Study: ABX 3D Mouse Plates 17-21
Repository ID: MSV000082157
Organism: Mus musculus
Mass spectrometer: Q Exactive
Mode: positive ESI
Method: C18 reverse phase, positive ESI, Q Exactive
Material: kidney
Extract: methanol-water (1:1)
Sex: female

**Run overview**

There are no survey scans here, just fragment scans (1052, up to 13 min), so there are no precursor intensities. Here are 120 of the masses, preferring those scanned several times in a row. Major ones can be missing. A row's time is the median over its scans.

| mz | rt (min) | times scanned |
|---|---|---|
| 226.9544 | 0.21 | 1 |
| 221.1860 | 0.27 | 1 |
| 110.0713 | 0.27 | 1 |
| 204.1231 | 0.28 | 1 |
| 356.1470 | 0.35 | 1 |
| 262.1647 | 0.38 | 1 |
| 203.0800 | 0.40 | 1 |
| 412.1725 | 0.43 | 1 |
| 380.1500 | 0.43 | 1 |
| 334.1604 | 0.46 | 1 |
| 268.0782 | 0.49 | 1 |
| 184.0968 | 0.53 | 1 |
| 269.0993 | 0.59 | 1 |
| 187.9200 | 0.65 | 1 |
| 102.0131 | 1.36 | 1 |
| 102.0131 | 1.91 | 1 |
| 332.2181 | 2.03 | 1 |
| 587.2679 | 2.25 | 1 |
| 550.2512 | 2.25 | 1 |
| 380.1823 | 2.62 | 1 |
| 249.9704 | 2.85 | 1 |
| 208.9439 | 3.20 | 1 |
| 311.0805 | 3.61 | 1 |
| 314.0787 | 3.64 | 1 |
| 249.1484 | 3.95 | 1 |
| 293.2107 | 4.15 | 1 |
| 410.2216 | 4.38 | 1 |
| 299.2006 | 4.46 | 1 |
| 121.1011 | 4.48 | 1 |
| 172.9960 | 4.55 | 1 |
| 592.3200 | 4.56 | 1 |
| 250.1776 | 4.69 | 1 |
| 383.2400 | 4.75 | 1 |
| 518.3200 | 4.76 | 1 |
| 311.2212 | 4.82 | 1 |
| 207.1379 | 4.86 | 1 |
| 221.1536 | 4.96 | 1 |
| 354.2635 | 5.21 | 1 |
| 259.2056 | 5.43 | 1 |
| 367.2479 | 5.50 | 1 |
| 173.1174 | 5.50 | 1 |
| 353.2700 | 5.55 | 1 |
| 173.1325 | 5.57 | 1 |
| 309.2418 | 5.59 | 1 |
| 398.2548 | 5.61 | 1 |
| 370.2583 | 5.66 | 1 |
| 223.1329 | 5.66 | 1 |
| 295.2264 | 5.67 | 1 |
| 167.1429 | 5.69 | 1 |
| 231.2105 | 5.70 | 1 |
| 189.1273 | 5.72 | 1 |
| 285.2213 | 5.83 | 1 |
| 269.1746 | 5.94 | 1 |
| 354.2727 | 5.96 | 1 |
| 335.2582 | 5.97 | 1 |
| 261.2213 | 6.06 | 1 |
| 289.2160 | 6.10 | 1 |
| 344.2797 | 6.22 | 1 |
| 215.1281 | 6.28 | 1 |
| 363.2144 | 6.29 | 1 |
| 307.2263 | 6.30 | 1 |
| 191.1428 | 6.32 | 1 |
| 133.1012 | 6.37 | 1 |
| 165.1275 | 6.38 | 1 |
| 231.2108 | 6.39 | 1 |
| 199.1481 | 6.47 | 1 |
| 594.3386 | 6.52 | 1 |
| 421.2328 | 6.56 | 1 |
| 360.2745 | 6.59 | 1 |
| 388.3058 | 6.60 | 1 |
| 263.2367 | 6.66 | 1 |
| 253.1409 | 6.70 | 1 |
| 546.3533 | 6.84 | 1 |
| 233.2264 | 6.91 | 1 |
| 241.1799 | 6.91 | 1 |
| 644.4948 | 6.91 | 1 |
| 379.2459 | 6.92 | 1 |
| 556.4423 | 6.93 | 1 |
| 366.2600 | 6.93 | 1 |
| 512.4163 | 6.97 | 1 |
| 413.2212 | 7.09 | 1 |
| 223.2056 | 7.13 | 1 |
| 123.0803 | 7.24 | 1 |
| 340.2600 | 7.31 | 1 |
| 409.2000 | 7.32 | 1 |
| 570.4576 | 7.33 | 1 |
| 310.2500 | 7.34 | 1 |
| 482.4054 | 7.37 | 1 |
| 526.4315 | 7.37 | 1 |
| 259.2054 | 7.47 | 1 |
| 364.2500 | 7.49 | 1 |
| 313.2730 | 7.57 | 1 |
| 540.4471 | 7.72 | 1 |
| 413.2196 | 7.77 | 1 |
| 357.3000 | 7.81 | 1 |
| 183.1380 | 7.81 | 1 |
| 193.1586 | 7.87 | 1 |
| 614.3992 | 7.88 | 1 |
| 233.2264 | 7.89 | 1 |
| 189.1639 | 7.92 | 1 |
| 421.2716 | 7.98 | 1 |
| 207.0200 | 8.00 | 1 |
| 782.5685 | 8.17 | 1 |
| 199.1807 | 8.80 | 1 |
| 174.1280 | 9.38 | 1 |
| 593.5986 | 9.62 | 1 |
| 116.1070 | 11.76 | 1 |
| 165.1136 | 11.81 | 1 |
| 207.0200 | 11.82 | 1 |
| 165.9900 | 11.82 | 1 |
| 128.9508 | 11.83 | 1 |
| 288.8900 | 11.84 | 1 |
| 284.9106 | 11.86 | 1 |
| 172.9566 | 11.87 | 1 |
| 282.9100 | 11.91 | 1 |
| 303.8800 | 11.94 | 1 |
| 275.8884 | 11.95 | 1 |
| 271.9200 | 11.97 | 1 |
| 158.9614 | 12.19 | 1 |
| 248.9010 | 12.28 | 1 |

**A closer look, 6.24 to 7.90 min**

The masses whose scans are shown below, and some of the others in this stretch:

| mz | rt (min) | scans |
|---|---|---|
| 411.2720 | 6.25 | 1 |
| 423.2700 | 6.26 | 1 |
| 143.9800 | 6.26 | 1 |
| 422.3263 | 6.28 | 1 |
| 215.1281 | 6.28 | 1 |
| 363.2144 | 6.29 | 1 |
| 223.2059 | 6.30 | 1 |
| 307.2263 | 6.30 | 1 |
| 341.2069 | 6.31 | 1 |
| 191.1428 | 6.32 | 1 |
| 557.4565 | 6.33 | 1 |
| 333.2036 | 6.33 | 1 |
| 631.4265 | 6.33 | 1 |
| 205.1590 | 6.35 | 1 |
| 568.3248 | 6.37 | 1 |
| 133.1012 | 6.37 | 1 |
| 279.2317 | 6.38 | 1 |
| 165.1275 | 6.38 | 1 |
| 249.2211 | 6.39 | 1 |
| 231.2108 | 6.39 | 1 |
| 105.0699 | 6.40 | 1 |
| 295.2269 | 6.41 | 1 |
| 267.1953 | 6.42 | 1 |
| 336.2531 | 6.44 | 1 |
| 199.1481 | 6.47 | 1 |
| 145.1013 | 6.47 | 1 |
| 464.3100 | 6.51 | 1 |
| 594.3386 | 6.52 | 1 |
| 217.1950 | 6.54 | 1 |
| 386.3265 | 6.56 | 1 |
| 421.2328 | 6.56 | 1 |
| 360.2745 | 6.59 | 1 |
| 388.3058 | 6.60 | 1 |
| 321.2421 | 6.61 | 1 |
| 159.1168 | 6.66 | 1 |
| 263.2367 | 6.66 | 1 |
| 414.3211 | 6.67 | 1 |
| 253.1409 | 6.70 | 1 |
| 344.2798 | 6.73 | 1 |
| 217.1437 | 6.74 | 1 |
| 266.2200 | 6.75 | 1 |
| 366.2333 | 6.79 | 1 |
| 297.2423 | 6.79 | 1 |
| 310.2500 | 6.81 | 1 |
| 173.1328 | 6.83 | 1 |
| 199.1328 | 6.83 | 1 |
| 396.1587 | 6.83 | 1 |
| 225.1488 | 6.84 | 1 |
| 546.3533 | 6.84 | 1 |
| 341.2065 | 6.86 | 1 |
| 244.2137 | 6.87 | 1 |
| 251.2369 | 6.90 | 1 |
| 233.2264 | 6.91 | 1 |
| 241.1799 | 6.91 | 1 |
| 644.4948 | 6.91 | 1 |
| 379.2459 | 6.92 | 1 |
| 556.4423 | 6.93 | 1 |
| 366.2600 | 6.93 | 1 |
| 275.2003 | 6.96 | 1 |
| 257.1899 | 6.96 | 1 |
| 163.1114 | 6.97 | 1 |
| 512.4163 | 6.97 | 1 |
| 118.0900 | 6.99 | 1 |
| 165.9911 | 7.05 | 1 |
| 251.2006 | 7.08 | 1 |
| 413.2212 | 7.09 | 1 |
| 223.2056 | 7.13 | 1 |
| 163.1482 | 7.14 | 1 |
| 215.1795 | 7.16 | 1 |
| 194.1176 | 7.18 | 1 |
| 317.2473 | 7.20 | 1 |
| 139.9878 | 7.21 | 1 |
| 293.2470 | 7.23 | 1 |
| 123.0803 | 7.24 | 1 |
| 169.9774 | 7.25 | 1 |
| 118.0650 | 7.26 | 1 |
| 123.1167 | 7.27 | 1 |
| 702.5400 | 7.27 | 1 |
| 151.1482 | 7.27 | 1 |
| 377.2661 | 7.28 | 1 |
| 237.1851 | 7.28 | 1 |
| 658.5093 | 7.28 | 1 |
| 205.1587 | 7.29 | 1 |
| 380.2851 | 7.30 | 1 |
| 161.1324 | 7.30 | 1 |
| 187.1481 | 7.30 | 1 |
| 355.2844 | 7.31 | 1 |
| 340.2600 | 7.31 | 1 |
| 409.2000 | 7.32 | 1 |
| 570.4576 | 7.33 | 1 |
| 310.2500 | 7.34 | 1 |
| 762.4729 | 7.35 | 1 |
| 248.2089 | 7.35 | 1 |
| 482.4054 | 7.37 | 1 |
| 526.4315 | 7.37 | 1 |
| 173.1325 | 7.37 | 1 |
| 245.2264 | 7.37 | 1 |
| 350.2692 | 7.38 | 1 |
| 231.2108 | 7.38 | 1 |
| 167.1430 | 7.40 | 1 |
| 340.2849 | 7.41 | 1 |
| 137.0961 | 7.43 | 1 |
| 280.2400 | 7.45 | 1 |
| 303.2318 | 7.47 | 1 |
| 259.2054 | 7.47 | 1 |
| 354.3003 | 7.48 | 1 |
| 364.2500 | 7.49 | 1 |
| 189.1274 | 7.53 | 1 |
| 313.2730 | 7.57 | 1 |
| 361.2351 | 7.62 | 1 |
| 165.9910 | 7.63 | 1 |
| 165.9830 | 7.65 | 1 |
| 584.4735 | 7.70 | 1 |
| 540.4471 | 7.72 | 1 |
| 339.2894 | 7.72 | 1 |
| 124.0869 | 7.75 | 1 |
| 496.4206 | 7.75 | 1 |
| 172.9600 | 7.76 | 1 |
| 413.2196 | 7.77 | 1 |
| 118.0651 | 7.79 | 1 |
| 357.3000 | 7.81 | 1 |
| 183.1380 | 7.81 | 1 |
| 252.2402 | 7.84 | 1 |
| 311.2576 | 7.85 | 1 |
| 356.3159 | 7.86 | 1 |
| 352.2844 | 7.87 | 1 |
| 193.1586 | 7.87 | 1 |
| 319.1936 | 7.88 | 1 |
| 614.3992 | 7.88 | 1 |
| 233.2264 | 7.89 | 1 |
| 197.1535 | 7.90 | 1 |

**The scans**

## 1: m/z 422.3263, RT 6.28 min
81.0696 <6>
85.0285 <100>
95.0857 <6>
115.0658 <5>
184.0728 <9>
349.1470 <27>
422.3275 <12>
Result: Composition C25H44NO4+; not identified further.
Peak formulas, by exact mass: 81.0696 = C6H9+; 85.0285 = C4H5O2+; 95.0857 = C7H11+; 422.3275 = precursor

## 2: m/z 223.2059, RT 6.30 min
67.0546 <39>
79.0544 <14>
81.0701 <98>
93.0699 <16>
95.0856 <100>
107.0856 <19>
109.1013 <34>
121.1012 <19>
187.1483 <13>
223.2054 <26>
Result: C15H27O+; most likely C15H26O as [M+H]+. No structure assigned.
Peak formulas, by exact mass: 67.0546 = C5H7+ (C10H20O lost); 79.0544 = C6H7+ (C9H20O lost); 81.0701 = C6H9+ (C9H18O lost); 93.0699 = C7H9+ (C8H18O lost); 95.0856 = C7H11+ (C8H16O lost); 107.0856 = C8H11+ (C7H16O lost); 109.1013 = C8H13+ (C7H14O lost); 121.1012 = C9H13+ (C6H14O lost); 223.2054 = precursor
Candidates for C15H26O [M+H]+, with the chance of each: 0.11 nerolidol, C=CC(C)(O)CCC=C(C)CCC=C(C)C; 0.09 Bisabolol, CC(C)=CCCC(C)(O)C1CC=C(C)CC1; 0.80 not listed

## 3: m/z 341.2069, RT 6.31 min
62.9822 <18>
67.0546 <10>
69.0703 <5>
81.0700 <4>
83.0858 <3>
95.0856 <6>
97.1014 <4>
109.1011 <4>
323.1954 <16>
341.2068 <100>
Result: Tentative composition C17H29N2O5+. This spectrum alone may not be enough to confirm it.
Peak formulas, by exact mass: 67.0546 = C5H7+; 69.0703 = C5H9+; 81.0700 = C6H9+; 83.0858 = C6H11+; 95.0856 = C7H11+; 97.1014 = C7H13+; 109.1011 = C8H13+; 323.1954 = C17H27N2O4+ (H2O lost); 341.2068 = precursor
Candidates for C17H28N2O5 [M+H]+, with the chance of each: 0.53 Perindoprilat, CCCC(NC(C)C(=O)N1C(C(=O)O)CC2CCCCC21)C(=O)O; 0.47 not listed

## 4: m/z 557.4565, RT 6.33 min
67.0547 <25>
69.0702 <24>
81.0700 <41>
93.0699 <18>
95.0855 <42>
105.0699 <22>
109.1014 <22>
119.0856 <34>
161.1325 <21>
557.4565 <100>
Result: Composition C36H61O4+; not identified further.
Peak formulas, by exact mass: 67.0547 = C5H7+; 69.0702 = C5H9+; 81.0700 = C6H9+; 93.0699 = C7H9+; 95.0855 = C7H11+; 105.0699 = C8H9+; 109.1014 = C8H13+; 119.0856 = C9H11+; 161.1325 = C12H17+; 557.4565 = precursor

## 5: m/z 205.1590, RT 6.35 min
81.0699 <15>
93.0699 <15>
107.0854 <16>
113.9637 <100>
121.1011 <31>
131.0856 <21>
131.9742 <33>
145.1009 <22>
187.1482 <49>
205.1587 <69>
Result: Composition C14H21O+; not identified further.
Peak formulas, by exact mass: 81.0699 = C6H9+ (C8H12O lost); 93.0699 = C7H9+ (C7H12O lost); 107.0854 = C8H11+ (C6H10O lost); 121.1011 = C9H13+ (C5H8O lost); 131.0856 = C10H11+ (C4H10O lost); 145.1009 = C11H13+ (C3H8O lost); 187.1482 = C14H19+ (H2O lost); 205.1587 = precursor
Candidates for C14H20O [M+H]+, with the chance of each: 0.12 2-Benzylidene-1-heptanol, CCCCCC(=Cc1ccccc1)CO; 0.88 not listed

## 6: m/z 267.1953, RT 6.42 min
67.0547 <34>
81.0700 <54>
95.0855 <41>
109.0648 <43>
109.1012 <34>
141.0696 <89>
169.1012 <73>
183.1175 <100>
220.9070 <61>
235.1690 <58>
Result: Composition C16H27O3+; not identified further.
Peak formulas, by exact mass: 67.0547 = C5H7+; 81.0700 = C6H9+ (C10H18O3 lost); 95.0855 = C7H11+ (C9H16O3 lost); 109.0648 = C7H9O+ (C9H18O2 lost); 109.1012 = C8H13+ (C8H14O3 lost); 141.0696 = C11H9+; 169.1012 = C13H13+; 183.1175 = C14H15+; 235.1690 = C15H23O2+ (CH4O lost)

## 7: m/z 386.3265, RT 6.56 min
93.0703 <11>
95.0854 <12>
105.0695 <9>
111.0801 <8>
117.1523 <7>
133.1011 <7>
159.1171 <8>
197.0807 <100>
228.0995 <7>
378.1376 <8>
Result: Tentative composition C22H44NO4+.

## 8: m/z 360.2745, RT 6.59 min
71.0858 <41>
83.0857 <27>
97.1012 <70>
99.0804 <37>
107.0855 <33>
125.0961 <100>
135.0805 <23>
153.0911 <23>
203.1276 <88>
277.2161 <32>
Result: Tentative composition C19H38NO5+.
Peak formulas, by exact mass: 71.0858 = C5H11+; 83.0857 = C6H11+; 97.1012 = C7H13+; 99.0804 = C6H11O+; 107.0855 = C8H11+; 125.0961 = C8H13O+; 135.0805 = C9H11O+; 153.0911 = C9H13O2+; 203.1276 = C10H19O4+ (C9H19NO lost); 277.2161 = C18H29O2+

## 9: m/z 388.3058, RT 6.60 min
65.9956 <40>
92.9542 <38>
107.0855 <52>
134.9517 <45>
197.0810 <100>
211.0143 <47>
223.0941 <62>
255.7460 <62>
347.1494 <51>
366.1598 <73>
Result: Tentative composition C21H42NO5+.

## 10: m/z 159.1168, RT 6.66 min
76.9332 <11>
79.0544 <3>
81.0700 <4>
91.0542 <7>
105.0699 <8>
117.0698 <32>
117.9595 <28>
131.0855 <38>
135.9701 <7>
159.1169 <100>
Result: Composition C12H15+; not identified further.
Peak formulas, by exact mass: 79.0544 = C6H7+ (C6H8 lost); 81.0700 = C6H9+ (C6H6 lost); 91.0542 = C7H7+ (C5H8 lost); 105.0699 = C8H9+ (C4H6 lost); 117.0698 = C9H9+ (C3H6 lost); 131.0855 = C10H11+ (C2H4 lost); 159.1169 = precursor

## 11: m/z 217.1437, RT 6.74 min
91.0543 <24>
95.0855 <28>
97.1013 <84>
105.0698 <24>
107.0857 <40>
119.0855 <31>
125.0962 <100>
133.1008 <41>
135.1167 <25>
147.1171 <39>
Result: C11H21O4+; most likely C11H20O4 as [M+H]+. No structure assigned.
Peak formulas, by exact mass: 91.0543 = C7H7+; 95.0855 = C7H11+ (C4H10O4 lost); 97.1013 = C7H13+ (C4H8O4 lost); 105.0698 = C8H9+; 107.0857 = C8H11+; 119.0855 = C9H11+; 125.0962 = C8H13O+ (C3H8O3 lost); 133.1008 = C10H13+; 135.1167 = C10H15+
Candidates for C11H20O4 [M+H]+, with the chance of each: 0.20 azelaic acid monoethyl ester, CCOC(=O)CCCCCCCC(=O)O; 0.08 Dimethyl azelate, COC(=O)CCCCCCCC(=O)OC; 0.03 Undecanedioic acid, O=C(O)CCCCCCCCCC(=O)O; 0.69 not listed

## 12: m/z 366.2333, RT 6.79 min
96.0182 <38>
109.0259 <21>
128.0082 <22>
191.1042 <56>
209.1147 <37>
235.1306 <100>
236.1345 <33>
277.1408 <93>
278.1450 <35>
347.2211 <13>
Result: Tentative composition C19H34NaO5+. What was isolated is the M+1 isotope of that ion.

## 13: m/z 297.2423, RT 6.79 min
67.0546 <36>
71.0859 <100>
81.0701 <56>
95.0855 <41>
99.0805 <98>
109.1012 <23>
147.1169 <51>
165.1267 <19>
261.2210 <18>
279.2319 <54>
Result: Composition C18H33O3+; not identified further.
Peak formulas, by exact mass: 67.0546 = C5H7+; 71.0859 = C5H11+; 81.0701 = C6H9+; 95.0855 = C7H11+; 99.0805 = C6H11O+ (C12H22O2 lost); 109.1012 = C8H13+ (C10H20O3 lost); 147.1169 = C11H15+; 165.1267 = C11H17O+ (C7H16O2 lost); 261.2210 = C18H29O+ (2 H2O lost); 279.2319 = C18H31O2+ (H2O lost)

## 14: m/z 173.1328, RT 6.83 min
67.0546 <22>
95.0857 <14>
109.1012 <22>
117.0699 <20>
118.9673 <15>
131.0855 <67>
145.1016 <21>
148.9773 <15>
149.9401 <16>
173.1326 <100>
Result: Composition C13H17+; not identified further.
Peak formulas, by exact mass: 67.0546 = C5H7+ (C8H10 lost); 95.0857 = C7H11+ (C6H6 lost); 109.1012 = C8H13+ (C5H4 lost); 117.0699 = C9H9+ (C4H8 lost); 131.0855 = C10H11+ (C3H6 lost); 145.1016 = C11H13+ (C2H4 lost); 173.1326 = precursor
Candidates for C13H18O [M+H-H2O]+, with the chance of each: 0.05 1,4,4-trimethyl-2,3-dihydronaphthalen-1-ol, CC1(C)CCC(C)(O)c2ccccc21; 0.05 2-(5,6,7,8-tetrahydronaphthalen-2-yl)propan-2-ol, CC(C)(O)c1ccc2c(c1)CCCC2; 0.05 4-(4-propan-2-ylphenyl)but-3-en-2-ol, CC(O)C=Cc1ccc(C(C)C)cc1; 0.04 2,2,3,3-tetramethyl-1H-inden-1-ol, CC1(C)c2ccccc2C(O)C1(C)C; 0.81 not listed

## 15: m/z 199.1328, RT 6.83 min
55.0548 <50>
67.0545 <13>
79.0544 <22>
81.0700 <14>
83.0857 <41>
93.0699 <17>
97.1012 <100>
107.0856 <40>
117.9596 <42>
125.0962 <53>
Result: Composition C11H19O3+; not identified further.
Peak formulas, by exact mass: 55.0548 = C4H7+ (C7H12O3 lost); 67.0545 = C5H7+ (C6H12O3 lost); 79.0544 = C6H7+ (C5H12O3 lost); 81.0700 = C6H9+ (C5H10O3 lost); 83.0857 = C6H11+ (C5H8O3 lost); 93.0699 = C7H9+ (C4H10O3 lost); 97.1012 = C7H13+ (C4H6O3 lost); 107.0856 = C8H11+ (C3H8O3 lost); 125.0962 = C8H13O+ (C3H6O2 lost)
Candidates for C11H20O4 [M+H-H2O]+, with the chance of each: 0.28 azelaic acid monoethyl ester, CCOC(=O)CCCCCCCC(=O)O; 0.72 not listed

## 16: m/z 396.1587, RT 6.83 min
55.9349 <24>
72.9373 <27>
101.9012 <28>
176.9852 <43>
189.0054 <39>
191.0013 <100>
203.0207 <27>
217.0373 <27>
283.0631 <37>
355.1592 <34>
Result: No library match. Formula candidates: C18H26N3O5S+ 0.26.

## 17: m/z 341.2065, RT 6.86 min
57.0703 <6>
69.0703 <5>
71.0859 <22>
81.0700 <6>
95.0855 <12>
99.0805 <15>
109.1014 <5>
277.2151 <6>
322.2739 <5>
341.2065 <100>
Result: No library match. Formula candidates: C17H29N2O5+ 0.32. Low-mass fragments fit 109.1014 C8H13+, 99.0805 C6H11O+, 95.0855 C7H11+, 81.0700 C6H9+, 71.0859 C5H11+, 69.0703 C5H9+, 57.0703 C4H9+.

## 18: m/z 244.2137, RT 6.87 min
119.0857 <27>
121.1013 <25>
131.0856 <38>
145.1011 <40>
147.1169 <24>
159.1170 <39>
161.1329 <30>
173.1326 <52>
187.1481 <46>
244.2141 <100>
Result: Composition C18H27+; not identified further. What was isolated is the M+1 isotope of that ion.

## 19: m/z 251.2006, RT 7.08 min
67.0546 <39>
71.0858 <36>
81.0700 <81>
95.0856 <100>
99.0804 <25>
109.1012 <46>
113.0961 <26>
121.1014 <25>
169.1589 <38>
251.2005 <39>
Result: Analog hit: FA 20:2;O | [M+H-H2O]+ | delta -56.0626 | -C4H8. Ion formula C16H27O2+. The scaffold is a hypothesis.
Peak formulas, by exact mass: 67.0546 = C5H7+ (C11H20O2 lost); 71.0858 = C5H11+ (C11H16O2 lost); 81.0700 = C6H9+ (C10H18O2 lost); 95.0856 = C7H11+ (C9H16O2 lost); 99.0804 = C6H11O+ (C10H16O lost); 109.1012 = C8H13+ (C8H14O2 lost); 113.0961 = C7H13O+ (C9H14O lost); 121.1014 = C9H13+ (C7H14O2 lost); 251.2005 = precursor

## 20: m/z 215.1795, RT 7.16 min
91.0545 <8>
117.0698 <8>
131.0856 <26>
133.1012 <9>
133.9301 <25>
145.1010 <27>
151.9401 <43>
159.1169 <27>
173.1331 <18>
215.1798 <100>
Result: Composition C16H23+; not identified further.
Peak formulas, by exact mass: 91.0545 = C7H7+ (C9H16 lost); 117.0698 = C9H9+ (C7H14 lost); 131.0856 = C10H11+ (C6H12 lost); 133.1012 = C10H13+ (C6H10 lost); 145.1010 = C11H13+ (C5H10 lost); 159.1169 = C12H15+ (C4H8 lost); 173.1331 = C13H17+ (C3H6 lost); 215.1798 = precursor

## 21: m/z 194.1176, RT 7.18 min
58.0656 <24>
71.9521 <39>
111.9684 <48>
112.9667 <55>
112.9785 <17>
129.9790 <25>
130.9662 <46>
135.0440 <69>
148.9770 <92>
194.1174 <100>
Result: Composition C11H16NO2+; not identified further. Some main peaks are unassigned, so the spectrum may be mixed.

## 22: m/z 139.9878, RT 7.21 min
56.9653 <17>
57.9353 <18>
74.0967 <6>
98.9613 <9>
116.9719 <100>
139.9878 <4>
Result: Likely inorganic or metal-containing ion.

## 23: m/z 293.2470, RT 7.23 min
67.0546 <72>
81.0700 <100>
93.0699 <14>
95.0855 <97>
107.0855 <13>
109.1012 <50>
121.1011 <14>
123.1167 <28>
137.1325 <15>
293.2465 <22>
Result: A weak lead: FA 18:3 methyl ester, C19H32O2, [M+H]+.
Peak formulas, by exact mass: 67.0546 = C5H7+; 81.0700 = C6H9+; 93.0699 = C7H9+; 95.0855 = C7H11+ (C12H22O2 lost); 107.0855 = C8H11+ (C11H22O2 lost); 109.1012 = C8H13+ (C11H20O2 lost); 121.1011 = C9H13+ (C10H20O2 lost); 123.1167 = C9H15+ (C10H18O2 lost); 137.1325 = C10H17+ (C9H16O2 lost); 293.2465 = precursor

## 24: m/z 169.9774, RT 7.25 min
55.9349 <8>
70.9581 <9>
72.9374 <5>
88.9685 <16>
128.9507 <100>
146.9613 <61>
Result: Likely inorganic or metal-containing ion.

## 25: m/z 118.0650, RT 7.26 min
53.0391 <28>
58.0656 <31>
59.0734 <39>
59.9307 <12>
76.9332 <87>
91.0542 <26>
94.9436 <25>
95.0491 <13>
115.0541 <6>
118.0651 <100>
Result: Composition C8H8N+; not identified further.

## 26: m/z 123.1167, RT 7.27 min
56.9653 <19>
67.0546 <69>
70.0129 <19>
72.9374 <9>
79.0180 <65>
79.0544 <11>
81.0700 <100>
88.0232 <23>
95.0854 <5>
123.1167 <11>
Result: Tentative composition C9H15+.
Peak formulas, by exact mass: 67.0546 = C5H7+ (C4H8 lost); 79.0544 = C6H7+ (C3H8 lost); 81.0700 = C6H9+ (C3H6 lost); 95.0854 = C7H11+ (C2H4 lost); 123.1167 = precursor

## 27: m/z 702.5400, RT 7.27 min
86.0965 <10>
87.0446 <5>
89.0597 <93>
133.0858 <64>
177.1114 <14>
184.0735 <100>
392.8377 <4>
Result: Precursor ion composition C39H77NO7P+; no structure assigned.
Peak formulas, by exact mass: 86.0965 = C5H12N+; 87.0446 = C4H7O2+; 184.0735 = C5H15NO4P+

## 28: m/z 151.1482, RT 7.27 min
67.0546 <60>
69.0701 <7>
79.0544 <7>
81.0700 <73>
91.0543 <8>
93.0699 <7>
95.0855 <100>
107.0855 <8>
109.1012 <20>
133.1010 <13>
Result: Composition C11H19+; not identified further.
Peak formulas, by exact mass: 67.0546 = C5H7+ (C6H12 lost); 69.0701 = C5H9+ (C6H10 lost); 79.0544 = C6H7+ (C5H12 lost); 81.0700 = C6H9+ (C5H10 lost); 93.0699 = C7H9+ (C4H10 lost); 95.0855 = C7H11+ (C4H8 lost); 107.0855 = C8H11+ (C3H8 lost); 109.1012 = C8H13+ (C3H6 lost)

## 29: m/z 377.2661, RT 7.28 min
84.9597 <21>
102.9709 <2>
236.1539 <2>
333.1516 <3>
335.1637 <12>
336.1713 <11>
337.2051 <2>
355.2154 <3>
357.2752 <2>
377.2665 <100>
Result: Composition C21H38NaO4+; not identified further. Another ion of the same compound would help confirm this.

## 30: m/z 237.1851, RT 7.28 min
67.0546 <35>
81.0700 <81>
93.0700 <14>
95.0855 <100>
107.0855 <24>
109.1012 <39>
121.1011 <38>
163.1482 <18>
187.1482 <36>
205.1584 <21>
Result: Composition C15H25O2+; not identified further.
Peak formulas, by exact mass: 67.0546 = C5H7+ (C10H18O2 lost); 81.0700 = C6H9+ (C9H16O2 lost); 93.0700 = C7H9+ (C8H16O2 lost); 95.0855 = C7H11+ (C8H14O2 lost); 107.0855 = C8H11+ (C7H14O2 lost); 109.1012 = C8H13+ (C7H12O2 lost); 121.1011 = C9H13+ (C6H12O2 lost); 163.1482 = C12H19+ (C3H6O2 lost); 187.1482 = C14H19+; 205.1584 = C14H21O+ (CH4O lost)

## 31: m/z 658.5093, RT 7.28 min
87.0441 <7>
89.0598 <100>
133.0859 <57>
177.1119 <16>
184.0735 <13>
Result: C33H72NO11+; most likely C33H68O11 as [M+NH4]+. No structure assigned. Likely class: Organooxygen compounds.
Peak formulas, by exact mass: 87.0441 = C4H7O2+; 89.0598 = C4H9O2+; 133.0859 = C6H13O3+; 177.1119 = C8H17O4+
Candidates for C33H68O11 [M+NH4]+, with the chance of each: 0.23 C13-Alcohol-10-ethoxylate, CCCCCCCCCCCCCOCCOCCOCCOCCOCCOCCOCCOCCOCCOCCO; 0.20 CCCCCCCCCCCC(C)OCCOCCOCCOCCOCCOCCOCCOCCOCCOCCO; 0.05 CC(C)CCCCCCCCCCOCCOCCOCCOCCOCCOCCOCCOCCOCCOCCO; 0.52 not listed

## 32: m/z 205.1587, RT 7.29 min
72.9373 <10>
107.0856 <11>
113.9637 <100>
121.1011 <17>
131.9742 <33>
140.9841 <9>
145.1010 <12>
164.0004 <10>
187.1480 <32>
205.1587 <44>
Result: Composition C14H21O+; not identified further. Some main peaks are unassigned, so the spectrum may be mixed.

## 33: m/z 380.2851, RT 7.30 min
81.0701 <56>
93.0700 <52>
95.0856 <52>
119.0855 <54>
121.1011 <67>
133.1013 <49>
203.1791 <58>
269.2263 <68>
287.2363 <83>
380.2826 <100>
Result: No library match. Formula: undetermined. Low-mass fragments fit 133.1013 C10H13+, 121.1011 C9H13+, 119.0855 C9H11+, 95.0856 C7H11+, 93.0700 C7H9+, 81.0701 C6H9+.

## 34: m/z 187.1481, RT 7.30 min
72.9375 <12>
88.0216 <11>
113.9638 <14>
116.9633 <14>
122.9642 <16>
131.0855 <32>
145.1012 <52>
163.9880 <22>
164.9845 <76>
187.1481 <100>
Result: Composition C14H19+; not identified further. Another ion of the same compound would help confirm this.

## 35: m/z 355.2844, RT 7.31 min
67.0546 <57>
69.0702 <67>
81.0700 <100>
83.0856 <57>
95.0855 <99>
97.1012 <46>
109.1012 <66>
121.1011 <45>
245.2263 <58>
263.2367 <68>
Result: C21H39O4+; most likely C21H38O4 as [M+H]+. No structure assigned.
Peak formulas, by exact mass: 67.0546 = C5H7+; 69.0702 = C5H9+; 81.0700 = C6H9+; 83.0856 = C6H11+; 95.0855 = C7H11+; 97.1012 = C7H13+; 109.1012 = C8H13+; 121.1011 = C9H13+; 245.2263 = C18H29+; 263.2367 = C18H31O+ (C3H8O3 lost)

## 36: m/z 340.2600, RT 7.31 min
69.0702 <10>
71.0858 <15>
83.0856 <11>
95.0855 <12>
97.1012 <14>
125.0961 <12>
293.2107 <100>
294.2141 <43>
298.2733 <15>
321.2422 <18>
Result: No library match. Formula: undetermined. Low-mass fragments fit 125.0961 C8H13O+, 97.1012 C7H13+, 95.0855 C7H11+, 83.0856 C6H11+, 71.0858 C5H11+, 69.0702 C5H9+.

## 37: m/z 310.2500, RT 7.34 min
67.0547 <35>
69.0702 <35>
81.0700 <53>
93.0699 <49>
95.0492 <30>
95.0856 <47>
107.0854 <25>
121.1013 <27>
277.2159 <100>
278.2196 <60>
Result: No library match. Formula: undetermined. Low-mass fragments fit 121.1013 C9H13+, 107.0854 C8H11+, 95.0856 C7H11+, 95.0492 C6H7O+, 93.0699 C7H9+, 81.0700 C6H9+, 69.0702 C5H9+, 67.0547 C5H7+.

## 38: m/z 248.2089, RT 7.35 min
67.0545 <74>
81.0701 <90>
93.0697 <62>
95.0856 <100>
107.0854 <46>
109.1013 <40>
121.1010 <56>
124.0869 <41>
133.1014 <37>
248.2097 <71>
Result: A weak lead: FA 17:3, C17H28O2, [M+H-H2O]+. What was isolated is the M+1 isotope of that ion.

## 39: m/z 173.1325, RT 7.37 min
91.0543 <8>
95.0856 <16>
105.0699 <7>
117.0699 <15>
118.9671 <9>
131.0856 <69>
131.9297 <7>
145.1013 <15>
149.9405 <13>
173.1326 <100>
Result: Composition C13H17+; not identified further.
Peak formulas, by exact mass: 91.0543 = C7H7+ (C6H10 lost); 95.0856 = C7H11+ (C6H6 lost); 105.0699 = C8H9+ (C5H8 lost); 117.0699 = C9H9+ (C4H8 lost); 131.0856 = C10H11+ (C3H6 lost); 145.1013 = C11H13+ (C2H4 lost); 173.1326 = precursor

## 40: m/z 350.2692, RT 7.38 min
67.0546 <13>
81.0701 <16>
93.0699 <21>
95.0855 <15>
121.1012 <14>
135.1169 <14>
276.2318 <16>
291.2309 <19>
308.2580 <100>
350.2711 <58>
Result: Composition C21H36NO3+; not identified further.
Peak formulas, by exact mass: 67.0546 = C5H7+; 81.0701 = C6H9+; 93.0699 = C7H9+; 95.0855 = C7H11+; 121.1012 = C9H13+; 135.1169 = C10H15+; 276.2318 = C18H30NO+ (C3H6O2 lost); 291.2309 = C19H31O2+ (C2H5NO lost); 308.2580 = C19H34NO2+ (C2H2O lost); 350.2711 = precursor

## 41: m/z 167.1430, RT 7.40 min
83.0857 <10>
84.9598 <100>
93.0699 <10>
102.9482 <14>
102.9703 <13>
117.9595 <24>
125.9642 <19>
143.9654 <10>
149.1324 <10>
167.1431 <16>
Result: Likely inorganic or metal-containing ion.

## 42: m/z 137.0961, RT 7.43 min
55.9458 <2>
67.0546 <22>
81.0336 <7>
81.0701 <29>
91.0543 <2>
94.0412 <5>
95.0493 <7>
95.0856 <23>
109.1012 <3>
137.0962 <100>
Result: Composition C9H13O+; not identified further.
Peak formulas, by exact mass: 67.0546 = C5H7+ (C4H6O lost); 81.0336 = C5H5O+ (C4H8 lost); 81.0701 = C6H9+ (C3H4O lost); 91.0543 = C7H7+ (C2H6O lost); 94.0412 = C6H6O+•; 95.0493 = C6H7O+ (C3H6 lost); 95.0856 = C7H11+ (C2H2O lost); 109.1012 = C8H13+ (CO lost); 137.0962 = precursor
Candidates for C9H12O [M+H]+, with the chance of each: 0.05 4-Ethyl-2-methylphenol, CCc1ccc(O)c(C)c1; 0.04 2-Ethyl-6-methylphenol, CCc1cccc(C)c1O; 0.04 Cc1ccc(C(C)O)cc1; 0.03 2-Ethyl-4-methylphenol, CCc1cc(C)ccc1O; 0.84 not listed

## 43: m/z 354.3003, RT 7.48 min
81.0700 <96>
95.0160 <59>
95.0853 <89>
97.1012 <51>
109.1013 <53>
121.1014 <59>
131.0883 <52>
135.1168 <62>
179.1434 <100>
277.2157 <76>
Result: Composition C21H40NO3+; not identified further.
Peak formulas, by exact mass: 81.0700 = C6H9+; 95.0853 = C7H11+; 97.1012 = C7H13+; 109.1013 = C8H13+; 121.1014 = C9H13+; 135.1168 = C10H15+; 179.1434 = C12H19O+ (C9H21NO2 lost); 277.2157 = C18H29O2+

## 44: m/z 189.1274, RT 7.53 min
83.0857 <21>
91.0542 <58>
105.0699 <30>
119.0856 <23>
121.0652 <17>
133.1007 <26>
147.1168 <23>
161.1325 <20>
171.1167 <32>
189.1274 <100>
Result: Composition C13H17O+; not identified further.
Peak formulas, by exact mass: 83.0857 = C6H11+ (C7H6O lost); 91.0542 = C7H7+ (C6H10O lost); 105.0699 = C8H9+ (C5H8O lost); 119.0856 = C9H11+ (C4H6O lost); 121.0652 = C8H9O+ (C5H8 lost); 133.1007 = C10H13+ (C3H4O lost); 147.1168 = C11H15+ (C2H2O lost); 161.1325 = C12H17+ (CO lost); 171.1167 = C13H15+ (H2O lost); 189.1274 = precursor

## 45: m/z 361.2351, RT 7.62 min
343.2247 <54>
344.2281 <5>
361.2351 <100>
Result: C20H34NaO4+; most likely C20H34O4 as [M+Na]+. No structure assigned.
Peak formulas, by exact mass: 343.2247 = C20H32NaO3+ (H2O lost); 361.2351 = precursor

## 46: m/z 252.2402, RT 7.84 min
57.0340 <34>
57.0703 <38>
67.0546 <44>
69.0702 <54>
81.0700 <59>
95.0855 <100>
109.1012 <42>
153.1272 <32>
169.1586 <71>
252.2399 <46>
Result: Tentative composition C17H31O+. What was isolated is the M+1 isotope of that ion.

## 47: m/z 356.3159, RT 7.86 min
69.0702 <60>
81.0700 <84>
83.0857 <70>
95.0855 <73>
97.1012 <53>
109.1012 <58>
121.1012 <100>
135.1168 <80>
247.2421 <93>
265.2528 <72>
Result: Composition C21H42NO3+; not identified further.
Peak formulas, by exact mass: 69.0702 = C5H9+; 81.0700 = C6H9+; 83.0857 = C6H11+; 95.0855 = C7H11+; 97.1012 = C7H13+; 109.1012 = C8H13+; 121.1012 = C9H13+; 135.1168 = C10H15+; 247.2421 = C18H31+; 265.2528 = C18H33O+ (C3H9NO2 lost)

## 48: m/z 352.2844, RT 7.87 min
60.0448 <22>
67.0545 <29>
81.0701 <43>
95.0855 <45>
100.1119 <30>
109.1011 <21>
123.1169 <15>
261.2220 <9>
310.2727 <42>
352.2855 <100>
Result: Composition C21H38NO3+; not identified further.
Peak formulas, by exact mass: 60.0448 = C2H6NO+; 67.0545 = C5H7+; 81.0701 = C6H9+; 95.0855 = C7H11+; 100.1119 = C6H14N+; 109.1011 = C8H13+; 123.1169 = C9H15+; 261.2220 = C18H29O+ (C3H9NO2 lost); 352.2855 = precursor

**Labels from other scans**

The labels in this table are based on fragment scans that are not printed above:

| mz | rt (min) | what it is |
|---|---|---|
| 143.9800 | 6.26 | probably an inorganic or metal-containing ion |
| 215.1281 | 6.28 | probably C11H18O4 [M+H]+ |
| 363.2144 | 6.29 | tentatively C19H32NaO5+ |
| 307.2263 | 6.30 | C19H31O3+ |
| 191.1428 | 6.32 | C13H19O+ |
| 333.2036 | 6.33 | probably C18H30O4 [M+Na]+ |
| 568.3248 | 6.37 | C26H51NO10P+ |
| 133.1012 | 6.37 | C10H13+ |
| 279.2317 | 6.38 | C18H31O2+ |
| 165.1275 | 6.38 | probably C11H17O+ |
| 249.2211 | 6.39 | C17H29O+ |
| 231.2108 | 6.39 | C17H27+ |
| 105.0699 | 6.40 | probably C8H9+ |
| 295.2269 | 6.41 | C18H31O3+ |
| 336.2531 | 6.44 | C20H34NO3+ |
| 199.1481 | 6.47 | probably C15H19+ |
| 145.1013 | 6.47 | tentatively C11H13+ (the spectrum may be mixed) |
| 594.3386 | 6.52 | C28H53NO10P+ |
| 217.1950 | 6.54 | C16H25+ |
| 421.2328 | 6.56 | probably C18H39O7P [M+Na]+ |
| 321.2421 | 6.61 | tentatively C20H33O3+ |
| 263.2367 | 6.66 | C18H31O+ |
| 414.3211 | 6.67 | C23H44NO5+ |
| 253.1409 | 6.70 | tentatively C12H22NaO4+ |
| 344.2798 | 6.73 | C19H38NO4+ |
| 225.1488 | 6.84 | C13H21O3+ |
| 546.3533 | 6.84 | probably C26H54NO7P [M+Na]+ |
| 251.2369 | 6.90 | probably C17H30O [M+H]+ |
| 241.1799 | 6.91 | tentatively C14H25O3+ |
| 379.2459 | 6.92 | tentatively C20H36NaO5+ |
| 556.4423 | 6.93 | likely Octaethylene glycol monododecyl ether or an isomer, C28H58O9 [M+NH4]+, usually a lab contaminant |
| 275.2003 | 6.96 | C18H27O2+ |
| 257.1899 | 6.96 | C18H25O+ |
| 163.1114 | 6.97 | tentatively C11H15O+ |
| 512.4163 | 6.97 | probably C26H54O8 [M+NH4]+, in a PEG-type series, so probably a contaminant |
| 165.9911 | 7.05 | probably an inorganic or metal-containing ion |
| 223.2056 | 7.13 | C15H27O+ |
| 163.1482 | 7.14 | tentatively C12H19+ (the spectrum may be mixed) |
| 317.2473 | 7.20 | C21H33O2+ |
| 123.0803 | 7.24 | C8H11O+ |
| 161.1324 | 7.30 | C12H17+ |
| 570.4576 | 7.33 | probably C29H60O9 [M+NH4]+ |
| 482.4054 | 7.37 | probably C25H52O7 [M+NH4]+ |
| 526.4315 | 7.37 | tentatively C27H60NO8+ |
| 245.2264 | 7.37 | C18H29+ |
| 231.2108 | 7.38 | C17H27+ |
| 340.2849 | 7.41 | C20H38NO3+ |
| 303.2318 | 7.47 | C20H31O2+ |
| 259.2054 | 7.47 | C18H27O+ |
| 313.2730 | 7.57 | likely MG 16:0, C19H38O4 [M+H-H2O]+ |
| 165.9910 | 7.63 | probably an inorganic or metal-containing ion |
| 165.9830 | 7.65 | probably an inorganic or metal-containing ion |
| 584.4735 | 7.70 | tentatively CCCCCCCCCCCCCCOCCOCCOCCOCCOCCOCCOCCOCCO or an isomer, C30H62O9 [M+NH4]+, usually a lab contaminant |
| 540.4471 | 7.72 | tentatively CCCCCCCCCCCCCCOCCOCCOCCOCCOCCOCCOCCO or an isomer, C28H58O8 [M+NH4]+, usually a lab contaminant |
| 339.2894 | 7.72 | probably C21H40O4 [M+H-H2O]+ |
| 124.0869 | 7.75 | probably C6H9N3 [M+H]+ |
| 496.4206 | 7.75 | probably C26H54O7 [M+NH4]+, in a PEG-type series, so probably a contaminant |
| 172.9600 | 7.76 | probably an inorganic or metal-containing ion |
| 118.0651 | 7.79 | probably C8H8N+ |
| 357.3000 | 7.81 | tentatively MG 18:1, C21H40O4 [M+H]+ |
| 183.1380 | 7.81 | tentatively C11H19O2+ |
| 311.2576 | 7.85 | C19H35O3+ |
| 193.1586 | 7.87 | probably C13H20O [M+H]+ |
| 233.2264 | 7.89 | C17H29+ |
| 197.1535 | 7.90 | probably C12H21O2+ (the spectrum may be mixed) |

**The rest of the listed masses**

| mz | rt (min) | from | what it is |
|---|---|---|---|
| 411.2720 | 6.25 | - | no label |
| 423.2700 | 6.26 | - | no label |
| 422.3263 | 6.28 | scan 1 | C25H44NO4+ |
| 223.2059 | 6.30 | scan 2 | probably C15H26O [M+H]+ |
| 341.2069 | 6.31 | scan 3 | tentatively C17H29N2O5+ |
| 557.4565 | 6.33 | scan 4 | C36H61O4+ |
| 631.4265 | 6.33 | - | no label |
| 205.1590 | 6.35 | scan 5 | C14H21O+ |
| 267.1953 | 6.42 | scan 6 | C16H27O3+ |
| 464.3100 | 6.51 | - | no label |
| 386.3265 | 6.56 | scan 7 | tentatively C22H44NO4+ |
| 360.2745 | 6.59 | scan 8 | tentatively C19H38NO5+ |
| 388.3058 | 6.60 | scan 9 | tentatively C21H42NO5+ |
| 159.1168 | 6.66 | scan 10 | C12H15+ |
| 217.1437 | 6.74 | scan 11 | probably C11H20O4 [M+H]+ |
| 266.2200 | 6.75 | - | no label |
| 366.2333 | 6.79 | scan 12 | perhaps an isotope peak of C19H34NaO5+ |
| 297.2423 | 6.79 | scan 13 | C18H33O3+ |
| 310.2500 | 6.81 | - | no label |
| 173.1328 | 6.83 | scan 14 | C13H17+ |
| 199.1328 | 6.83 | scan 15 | C11H19O3+ |
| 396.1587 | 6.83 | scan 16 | no label |
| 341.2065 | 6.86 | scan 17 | no label |
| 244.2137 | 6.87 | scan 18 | perhaps an isotope peak of C18H27+ |
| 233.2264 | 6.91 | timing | probably [M+H-H2O]+ of the molecule that gives 251.2369 (C17H30O) |
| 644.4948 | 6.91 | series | likely an ethoxylated polymer, in a series with steps of C2H4O |
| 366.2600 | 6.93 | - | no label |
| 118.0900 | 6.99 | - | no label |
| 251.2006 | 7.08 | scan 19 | C16H27O2+ |
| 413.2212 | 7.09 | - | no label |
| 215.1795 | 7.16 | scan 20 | C16H23+ |
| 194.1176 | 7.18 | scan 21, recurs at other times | probably C11H16NO2+ (the spectrum may be mixed) (perhaps background, or a peak's tail) |
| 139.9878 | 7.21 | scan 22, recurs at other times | probably an inorganic or metal-containing ion (perhaps background, or a peak's tail) |
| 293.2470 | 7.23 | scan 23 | tentatively FA 18:3 methyl ester, C19H32O2 [M+H]+ |
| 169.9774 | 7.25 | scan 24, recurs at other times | probably an inorganic or metal-containing ion (perhaps background, or a peak's tail) |
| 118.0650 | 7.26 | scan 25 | probably C8H8N+ |
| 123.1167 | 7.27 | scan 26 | tentatively C9H15+ |
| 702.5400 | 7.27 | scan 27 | C39H77NO7P+ |
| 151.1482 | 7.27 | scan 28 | C11H19+ |
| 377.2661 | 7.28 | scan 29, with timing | probably [M+Na]+ of the molecule that gives 355.2844 (C21H38O4) |
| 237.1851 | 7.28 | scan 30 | C15H25O2+ |
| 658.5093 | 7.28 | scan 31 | probably C33H68O11 [M+NH4]+ |
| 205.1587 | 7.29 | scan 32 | probably C14H21O+ (the spectrum may be mixed) |
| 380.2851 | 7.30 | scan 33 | no label |
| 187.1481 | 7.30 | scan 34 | probably C14H19+ |
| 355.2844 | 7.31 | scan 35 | probably C21H38O4 [M+H]+ |
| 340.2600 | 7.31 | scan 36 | no label |
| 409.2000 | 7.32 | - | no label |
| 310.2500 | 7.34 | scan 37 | no label |
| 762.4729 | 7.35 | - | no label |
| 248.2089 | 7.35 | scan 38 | perhaps an isotope peak of C17H27O+ |
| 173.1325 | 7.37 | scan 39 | C13H17+ |
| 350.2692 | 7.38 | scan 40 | C21H36NO3+ |
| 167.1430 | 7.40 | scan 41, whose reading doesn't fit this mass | no label |
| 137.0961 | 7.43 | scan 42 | C9H13O+ |
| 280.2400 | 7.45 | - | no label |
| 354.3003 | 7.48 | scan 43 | C21H40NO3+ |
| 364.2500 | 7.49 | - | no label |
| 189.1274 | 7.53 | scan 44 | C13H17O+ |
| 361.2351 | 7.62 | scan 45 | probably C20H34O4 [M+Na]+ |
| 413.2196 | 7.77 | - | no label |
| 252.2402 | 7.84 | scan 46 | perhaps an isotope peak of C17H31O+ |
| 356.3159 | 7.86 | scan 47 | C21H42NO3+ |
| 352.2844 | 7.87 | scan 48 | C21H38NO3+ |
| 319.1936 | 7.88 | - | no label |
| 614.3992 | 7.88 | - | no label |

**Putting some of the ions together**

- At 6.90 min, 2 masses probably come from one molecule, C17H30O: 251.2369 [M+H]+ and 233.2264 [M+H-H2O]+.
- At 7.31 min, 2 masses probably come from one molecule, C21H38O4: 355.2844 [M+H]+ and 377.2661 [M+Na]+.